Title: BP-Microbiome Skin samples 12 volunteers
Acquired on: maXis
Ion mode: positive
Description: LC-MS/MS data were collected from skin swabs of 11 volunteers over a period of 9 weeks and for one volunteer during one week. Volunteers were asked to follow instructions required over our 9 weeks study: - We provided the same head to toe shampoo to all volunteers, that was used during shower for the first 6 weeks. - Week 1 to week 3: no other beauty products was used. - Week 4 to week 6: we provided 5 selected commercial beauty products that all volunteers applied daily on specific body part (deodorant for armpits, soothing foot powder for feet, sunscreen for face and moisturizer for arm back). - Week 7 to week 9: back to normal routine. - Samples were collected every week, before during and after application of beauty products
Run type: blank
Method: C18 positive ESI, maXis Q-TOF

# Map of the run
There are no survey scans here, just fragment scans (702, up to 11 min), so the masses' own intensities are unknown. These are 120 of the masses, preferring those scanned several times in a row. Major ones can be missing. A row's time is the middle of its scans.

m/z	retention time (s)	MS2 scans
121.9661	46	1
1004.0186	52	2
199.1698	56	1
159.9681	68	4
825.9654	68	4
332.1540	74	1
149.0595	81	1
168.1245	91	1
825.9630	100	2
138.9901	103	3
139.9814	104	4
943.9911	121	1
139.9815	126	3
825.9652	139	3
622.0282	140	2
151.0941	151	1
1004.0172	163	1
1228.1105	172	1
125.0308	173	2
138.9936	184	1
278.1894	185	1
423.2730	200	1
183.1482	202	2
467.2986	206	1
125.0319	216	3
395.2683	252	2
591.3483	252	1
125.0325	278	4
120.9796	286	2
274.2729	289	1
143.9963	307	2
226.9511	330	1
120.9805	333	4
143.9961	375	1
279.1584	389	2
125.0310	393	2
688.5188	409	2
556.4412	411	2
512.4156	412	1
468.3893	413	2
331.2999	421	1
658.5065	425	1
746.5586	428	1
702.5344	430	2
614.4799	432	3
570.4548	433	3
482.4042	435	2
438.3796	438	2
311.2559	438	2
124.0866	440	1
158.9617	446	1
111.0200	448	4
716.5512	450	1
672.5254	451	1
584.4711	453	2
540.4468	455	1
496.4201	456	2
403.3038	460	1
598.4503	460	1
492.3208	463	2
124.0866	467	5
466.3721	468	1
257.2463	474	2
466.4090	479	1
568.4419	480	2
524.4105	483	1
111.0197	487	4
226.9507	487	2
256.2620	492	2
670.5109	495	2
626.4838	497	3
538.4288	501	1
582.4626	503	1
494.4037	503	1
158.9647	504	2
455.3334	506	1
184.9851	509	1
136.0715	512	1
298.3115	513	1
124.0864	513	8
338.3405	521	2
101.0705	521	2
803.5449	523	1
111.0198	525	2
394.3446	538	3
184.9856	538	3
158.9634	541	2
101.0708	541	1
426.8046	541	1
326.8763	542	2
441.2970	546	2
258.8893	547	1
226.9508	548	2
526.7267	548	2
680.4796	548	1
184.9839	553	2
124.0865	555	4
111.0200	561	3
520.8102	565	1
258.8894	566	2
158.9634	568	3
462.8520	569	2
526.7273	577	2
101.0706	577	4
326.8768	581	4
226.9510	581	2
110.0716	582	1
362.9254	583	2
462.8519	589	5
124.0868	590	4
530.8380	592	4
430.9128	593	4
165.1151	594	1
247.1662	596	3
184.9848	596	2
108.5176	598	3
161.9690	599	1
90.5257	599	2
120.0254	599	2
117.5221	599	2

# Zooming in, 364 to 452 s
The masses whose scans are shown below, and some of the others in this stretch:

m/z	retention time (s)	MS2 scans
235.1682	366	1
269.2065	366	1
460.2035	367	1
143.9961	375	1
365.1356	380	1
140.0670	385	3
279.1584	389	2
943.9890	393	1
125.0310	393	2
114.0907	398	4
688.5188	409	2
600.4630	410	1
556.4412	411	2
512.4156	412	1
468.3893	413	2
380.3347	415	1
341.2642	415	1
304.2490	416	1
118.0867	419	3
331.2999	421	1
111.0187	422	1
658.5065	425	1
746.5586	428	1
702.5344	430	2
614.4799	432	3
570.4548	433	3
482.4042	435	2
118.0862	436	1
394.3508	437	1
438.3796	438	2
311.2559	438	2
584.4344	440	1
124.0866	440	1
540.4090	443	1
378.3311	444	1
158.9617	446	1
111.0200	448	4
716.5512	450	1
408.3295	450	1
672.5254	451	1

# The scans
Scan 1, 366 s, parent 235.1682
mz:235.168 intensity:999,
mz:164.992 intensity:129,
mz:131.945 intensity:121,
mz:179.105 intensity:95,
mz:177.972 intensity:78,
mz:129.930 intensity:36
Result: The ion is C15H23O2+. This scan alone may not settle the call.

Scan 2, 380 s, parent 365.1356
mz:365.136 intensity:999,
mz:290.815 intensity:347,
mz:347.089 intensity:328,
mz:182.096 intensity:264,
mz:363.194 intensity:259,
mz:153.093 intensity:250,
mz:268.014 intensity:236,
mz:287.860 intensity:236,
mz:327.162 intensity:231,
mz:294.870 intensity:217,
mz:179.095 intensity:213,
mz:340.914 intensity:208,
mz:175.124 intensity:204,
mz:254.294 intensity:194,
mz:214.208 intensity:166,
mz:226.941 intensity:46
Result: Ion formula probably C20H22NaO5+. This ion alone may not settle the call. Some main peaks are unassigned, so the spectrum may be mixed.

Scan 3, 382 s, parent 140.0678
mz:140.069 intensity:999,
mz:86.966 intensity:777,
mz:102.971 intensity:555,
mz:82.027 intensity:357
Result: Ion formula probably C5H11NNaO2+. This ion alone may not settle the call.

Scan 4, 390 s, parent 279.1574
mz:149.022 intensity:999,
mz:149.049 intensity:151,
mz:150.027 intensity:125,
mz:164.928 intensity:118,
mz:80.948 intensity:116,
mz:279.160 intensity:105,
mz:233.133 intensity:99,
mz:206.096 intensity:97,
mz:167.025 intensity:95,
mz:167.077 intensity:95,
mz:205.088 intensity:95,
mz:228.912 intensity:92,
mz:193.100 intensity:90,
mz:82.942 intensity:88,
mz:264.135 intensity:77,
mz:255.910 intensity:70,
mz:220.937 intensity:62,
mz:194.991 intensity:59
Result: Likely formula C16H22O4 ([M+H]+, ion C16H23O4+). (p = 0.89). Class: Benzene and substituted derivatives. This scan alone may not settle the call.
Assigned peaks:
  279.160 = C16H23O4+ (precursor)
  193.100 = C15H13+
  149.022 = C8H5O3+

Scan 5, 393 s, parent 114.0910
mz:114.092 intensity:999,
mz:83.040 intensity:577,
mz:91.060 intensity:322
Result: Ion formula probably C6H12NO+. This scan alone may not settle the call.

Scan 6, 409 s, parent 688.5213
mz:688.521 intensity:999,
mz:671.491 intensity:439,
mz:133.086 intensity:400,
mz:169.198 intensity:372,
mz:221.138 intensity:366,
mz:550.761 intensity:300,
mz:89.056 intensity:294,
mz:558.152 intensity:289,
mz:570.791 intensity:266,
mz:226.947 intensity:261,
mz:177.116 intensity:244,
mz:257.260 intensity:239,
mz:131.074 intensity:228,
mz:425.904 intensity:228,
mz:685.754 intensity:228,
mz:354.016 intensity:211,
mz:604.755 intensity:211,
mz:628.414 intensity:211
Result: Ion formula probably C34H74NO12+. Some main peaks are unassigned, so the spectrum may be mixed.

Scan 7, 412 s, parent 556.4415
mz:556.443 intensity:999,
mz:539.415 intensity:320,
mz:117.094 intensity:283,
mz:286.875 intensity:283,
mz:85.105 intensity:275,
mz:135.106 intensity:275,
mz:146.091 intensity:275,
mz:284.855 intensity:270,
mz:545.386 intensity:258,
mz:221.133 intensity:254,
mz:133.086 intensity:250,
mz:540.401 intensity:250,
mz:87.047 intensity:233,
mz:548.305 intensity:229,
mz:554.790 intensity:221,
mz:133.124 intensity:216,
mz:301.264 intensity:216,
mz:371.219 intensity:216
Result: Likely formula C28H58O9 ([M+NH4]+, ion C28H62NO9+). Some main peaks are unassigned, so the spectrum may be mixed.

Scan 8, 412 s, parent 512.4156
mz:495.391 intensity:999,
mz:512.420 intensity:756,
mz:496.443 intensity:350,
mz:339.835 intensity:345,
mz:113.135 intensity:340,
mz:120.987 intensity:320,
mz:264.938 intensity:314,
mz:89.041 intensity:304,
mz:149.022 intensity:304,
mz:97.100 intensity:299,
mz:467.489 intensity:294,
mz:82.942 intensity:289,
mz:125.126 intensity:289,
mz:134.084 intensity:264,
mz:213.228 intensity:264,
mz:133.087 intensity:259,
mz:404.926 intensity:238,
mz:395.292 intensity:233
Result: The ion is C26H58NO8+. This scan alone may not settle the call. Some main peaks are unassigned, so the spectrum may be mixed.

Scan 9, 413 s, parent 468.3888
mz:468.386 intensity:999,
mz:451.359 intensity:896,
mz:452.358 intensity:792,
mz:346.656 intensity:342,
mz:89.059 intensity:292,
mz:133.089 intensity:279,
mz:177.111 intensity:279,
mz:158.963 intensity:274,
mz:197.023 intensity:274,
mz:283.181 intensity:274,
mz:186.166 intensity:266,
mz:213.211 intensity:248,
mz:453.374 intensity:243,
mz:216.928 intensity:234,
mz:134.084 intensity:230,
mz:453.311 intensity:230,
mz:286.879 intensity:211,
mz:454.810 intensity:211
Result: Ion formula probably C24H54NO7+. Some main peaks are unassigned, so the spectrum may be mixed.

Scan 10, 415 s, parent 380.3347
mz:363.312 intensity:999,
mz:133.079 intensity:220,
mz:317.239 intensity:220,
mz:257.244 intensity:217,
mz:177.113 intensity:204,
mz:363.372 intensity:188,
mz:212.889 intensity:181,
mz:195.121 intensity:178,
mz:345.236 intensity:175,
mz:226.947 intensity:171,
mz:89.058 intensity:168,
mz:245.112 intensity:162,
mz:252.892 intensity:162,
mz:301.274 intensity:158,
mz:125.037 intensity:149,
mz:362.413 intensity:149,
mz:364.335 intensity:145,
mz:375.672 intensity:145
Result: Ion formula probably C20H46NO5+. This scan alone may not settle the call. Some main peaks are unassigned, so the spectrum may be mixed.

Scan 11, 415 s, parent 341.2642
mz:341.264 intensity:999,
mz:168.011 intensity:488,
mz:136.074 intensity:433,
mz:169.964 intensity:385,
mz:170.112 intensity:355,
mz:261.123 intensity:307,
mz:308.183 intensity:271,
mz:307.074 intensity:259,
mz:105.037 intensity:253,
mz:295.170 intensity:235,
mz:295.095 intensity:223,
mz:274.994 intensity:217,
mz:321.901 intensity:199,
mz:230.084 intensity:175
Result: Ion formula probably C18H38NaO4+. This ion alone may not settle the call. Some main peaks are unassigned, so the spectrum may be mixed.

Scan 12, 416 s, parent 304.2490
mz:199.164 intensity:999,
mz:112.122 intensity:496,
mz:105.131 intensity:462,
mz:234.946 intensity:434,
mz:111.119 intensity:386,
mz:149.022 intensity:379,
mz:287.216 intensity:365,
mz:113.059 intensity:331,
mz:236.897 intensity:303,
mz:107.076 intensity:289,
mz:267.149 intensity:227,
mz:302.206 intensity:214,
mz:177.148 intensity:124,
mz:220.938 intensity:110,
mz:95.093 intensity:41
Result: Ion formula probably C16H34NO4+. This scan alone may not settle the call. Some main peaks are unassigned, so the spectrum may be mixed.

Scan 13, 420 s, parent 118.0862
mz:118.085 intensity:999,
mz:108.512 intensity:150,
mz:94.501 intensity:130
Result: The ion is C5H12NO2+. This scan alone may not settle the call.

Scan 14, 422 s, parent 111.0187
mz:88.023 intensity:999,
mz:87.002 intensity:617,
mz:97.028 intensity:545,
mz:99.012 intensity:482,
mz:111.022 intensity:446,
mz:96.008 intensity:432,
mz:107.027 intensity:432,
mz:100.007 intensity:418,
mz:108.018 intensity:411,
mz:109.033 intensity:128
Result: No confident match or formula.

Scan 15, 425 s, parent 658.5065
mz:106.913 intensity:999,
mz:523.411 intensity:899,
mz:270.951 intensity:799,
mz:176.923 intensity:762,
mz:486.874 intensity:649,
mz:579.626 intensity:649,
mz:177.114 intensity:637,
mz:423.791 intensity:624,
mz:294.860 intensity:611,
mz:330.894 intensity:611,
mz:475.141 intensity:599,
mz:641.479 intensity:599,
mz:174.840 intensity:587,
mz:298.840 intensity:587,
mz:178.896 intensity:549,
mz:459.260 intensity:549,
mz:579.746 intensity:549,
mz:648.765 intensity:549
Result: Ion formula probably C33H72NO11+. This scan alone may not settle the call. Some main peaks are unassigned, so the spectrum may be mixed.

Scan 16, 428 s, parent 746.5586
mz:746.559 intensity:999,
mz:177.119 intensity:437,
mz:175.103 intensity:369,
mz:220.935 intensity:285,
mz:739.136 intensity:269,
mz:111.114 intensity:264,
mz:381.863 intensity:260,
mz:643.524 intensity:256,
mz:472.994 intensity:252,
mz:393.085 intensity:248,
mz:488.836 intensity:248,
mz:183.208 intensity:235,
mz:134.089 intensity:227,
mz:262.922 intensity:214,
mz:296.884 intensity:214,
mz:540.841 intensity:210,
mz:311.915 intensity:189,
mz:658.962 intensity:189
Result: Ion formula probably C37H80NO13+. This scan alone may not settle the call. Some main peaks are unassigned, so the spectrum may be mixed.

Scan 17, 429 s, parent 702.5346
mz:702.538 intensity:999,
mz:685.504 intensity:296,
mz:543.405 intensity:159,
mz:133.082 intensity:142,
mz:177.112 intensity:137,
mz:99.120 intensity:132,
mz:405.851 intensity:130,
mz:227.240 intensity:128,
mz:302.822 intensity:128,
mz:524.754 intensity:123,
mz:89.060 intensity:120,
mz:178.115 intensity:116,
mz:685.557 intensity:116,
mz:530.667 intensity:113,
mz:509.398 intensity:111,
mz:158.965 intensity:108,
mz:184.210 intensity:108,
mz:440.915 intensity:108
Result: Ion formula probably C35H76NO12+. This scan alone may not settle the call. Some main peaks are unassigned, so the spectrum may be mixed.

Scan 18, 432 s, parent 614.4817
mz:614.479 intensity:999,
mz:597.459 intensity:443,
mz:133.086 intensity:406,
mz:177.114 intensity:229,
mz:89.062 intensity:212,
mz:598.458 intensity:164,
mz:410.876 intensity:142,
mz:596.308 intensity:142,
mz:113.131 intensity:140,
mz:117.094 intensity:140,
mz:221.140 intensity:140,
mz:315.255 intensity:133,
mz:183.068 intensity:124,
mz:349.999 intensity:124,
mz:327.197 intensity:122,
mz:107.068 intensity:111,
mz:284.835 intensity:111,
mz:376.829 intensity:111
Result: Ion formula probably C31H68NO10+.

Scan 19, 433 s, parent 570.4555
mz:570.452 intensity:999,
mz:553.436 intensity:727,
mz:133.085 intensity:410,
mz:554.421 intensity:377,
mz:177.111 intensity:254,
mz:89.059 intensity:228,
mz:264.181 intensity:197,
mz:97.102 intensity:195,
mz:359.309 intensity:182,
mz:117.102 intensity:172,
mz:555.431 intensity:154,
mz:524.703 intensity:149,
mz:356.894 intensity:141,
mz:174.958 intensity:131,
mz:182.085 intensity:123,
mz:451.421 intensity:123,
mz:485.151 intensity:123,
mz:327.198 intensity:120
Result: The ion is C29H64NO9+. This scan alone may not settle the call.

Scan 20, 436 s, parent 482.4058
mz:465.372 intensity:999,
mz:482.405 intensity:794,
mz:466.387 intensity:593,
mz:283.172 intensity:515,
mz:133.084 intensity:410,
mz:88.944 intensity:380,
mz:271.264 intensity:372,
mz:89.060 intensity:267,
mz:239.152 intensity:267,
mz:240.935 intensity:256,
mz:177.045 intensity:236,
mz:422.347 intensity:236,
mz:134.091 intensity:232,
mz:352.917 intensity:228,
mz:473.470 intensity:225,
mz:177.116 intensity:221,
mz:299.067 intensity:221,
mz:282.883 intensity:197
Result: The ion is C25H56NO7+. This scan alone may not settle the call. Some main peaks are unassigned, so the spectrum may be mixed.

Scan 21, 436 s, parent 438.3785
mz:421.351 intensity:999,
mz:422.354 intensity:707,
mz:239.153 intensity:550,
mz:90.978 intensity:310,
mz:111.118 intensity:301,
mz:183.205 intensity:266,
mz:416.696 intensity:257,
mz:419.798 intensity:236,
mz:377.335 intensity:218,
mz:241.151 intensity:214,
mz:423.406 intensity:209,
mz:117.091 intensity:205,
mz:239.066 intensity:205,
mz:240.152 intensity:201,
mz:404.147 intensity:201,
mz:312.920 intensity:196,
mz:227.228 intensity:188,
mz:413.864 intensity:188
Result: Ion formula probably C23H52NO6+. This ion alone may not settle the call. Some main peaks are unassigned, so the spectrum may be mixed.

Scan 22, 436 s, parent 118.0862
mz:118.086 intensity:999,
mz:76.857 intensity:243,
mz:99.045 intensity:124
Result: The ion is C5H12NO2+. This scan alone may not settle the call.

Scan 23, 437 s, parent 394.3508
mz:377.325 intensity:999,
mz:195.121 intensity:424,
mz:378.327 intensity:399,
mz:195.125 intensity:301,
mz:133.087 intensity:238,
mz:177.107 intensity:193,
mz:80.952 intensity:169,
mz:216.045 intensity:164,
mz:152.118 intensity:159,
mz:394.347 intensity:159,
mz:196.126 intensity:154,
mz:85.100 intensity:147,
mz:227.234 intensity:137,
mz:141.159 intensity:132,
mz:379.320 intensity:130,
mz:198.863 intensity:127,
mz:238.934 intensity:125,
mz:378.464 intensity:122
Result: The ion is C21H48NO5+. This scan alone may not settle the call.

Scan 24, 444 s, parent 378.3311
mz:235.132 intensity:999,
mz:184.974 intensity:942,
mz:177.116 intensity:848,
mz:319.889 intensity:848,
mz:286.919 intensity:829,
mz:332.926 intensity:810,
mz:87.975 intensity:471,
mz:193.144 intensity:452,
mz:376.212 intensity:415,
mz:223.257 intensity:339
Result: Ion formula probably C22H45NNaO2+. This ion alone may not settle the call.

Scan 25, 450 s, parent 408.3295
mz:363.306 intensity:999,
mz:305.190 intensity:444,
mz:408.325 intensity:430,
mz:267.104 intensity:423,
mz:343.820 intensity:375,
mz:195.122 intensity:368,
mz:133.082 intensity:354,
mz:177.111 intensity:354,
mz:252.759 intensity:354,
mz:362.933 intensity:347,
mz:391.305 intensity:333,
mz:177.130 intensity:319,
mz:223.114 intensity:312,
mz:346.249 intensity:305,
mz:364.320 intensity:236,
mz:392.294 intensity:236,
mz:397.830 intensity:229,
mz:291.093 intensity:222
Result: Precursor loses NH3 to 391.305, CH3NO to 363.306.

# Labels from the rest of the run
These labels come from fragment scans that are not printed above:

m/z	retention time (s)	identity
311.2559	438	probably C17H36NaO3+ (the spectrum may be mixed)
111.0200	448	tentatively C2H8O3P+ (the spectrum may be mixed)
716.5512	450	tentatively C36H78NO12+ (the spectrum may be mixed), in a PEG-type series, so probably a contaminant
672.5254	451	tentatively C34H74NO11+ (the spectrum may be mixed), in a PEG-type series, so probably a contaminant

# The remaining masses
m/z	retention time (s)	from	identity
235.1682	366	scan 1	probably C15H23O2+
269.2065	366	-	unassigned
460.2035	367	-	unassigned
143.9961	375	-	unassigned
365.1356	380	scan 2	tentatively C20H22NaO5+ (the spectrum may be mixed)
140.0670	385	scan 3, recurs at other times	tentatively C5H11NNaO2+ (perhaps background, or a peak's tail)
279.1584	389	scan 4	probably C16H22O4 [M+H]+
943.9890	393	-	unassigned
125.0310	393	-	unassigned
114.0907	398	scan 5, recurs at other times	tentatively C6H12NO+ (perhaps background, or a peak's tail)
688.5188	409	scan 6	tentatively C34H74NO12+ (the spectrum may be mixed)
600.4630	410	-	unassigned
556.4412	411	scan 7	probably C28H58O9 [M+NH4]+ (the spectrum may be mixed)
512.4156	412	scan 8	probably C26H58NO8+ (the spectrum may be mixed)
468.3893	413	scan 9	tentatively C24H54NO7+ (the spectrum may be mixed)
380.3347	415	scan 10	tentatively C20H46NO5+ (the spectrum may be mixed)
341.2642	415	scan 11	tentatively C18H38NaO4+ (the spectrum may be mixed)
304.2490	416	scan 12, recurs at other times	tentatively C16H34NO4+ (the spectrum may be mixed) (perhaps background, or a peak's tail)
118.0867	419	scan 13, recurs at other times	probably C5H12NO2+ (perhaps background, or a peak's tail)
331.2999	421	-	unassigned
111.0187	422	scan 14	unassigned
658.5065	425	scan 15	tentatively C33H72NO11+ (the spectrum may be mixed)
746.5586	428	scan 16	tentatively C37H80NO13+ (the spectrum may be mixed)
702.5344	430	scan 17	tentatively C35H76NO12+ (the spectrum may be mixed)
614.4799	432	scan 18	tentatively C31H68NO10+
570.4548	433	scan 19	probably C29H64NO9+
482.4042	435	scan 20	probably C25H56NO7+ (the spectrum may be mixed)
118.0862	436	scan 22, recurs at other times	probably C5H12NO2+ (perhaps background, or a peak's tail)
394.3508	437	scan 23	probably C21H48NO5+
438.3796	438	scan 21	tentatively C23H52NO6+ (the spectrum may be mixed)
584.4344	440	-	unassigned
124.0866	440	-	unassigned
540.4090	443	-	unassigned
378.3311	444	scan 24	tentatively C22H45NNaO2+
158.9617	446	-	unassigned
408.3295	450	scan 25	unassigned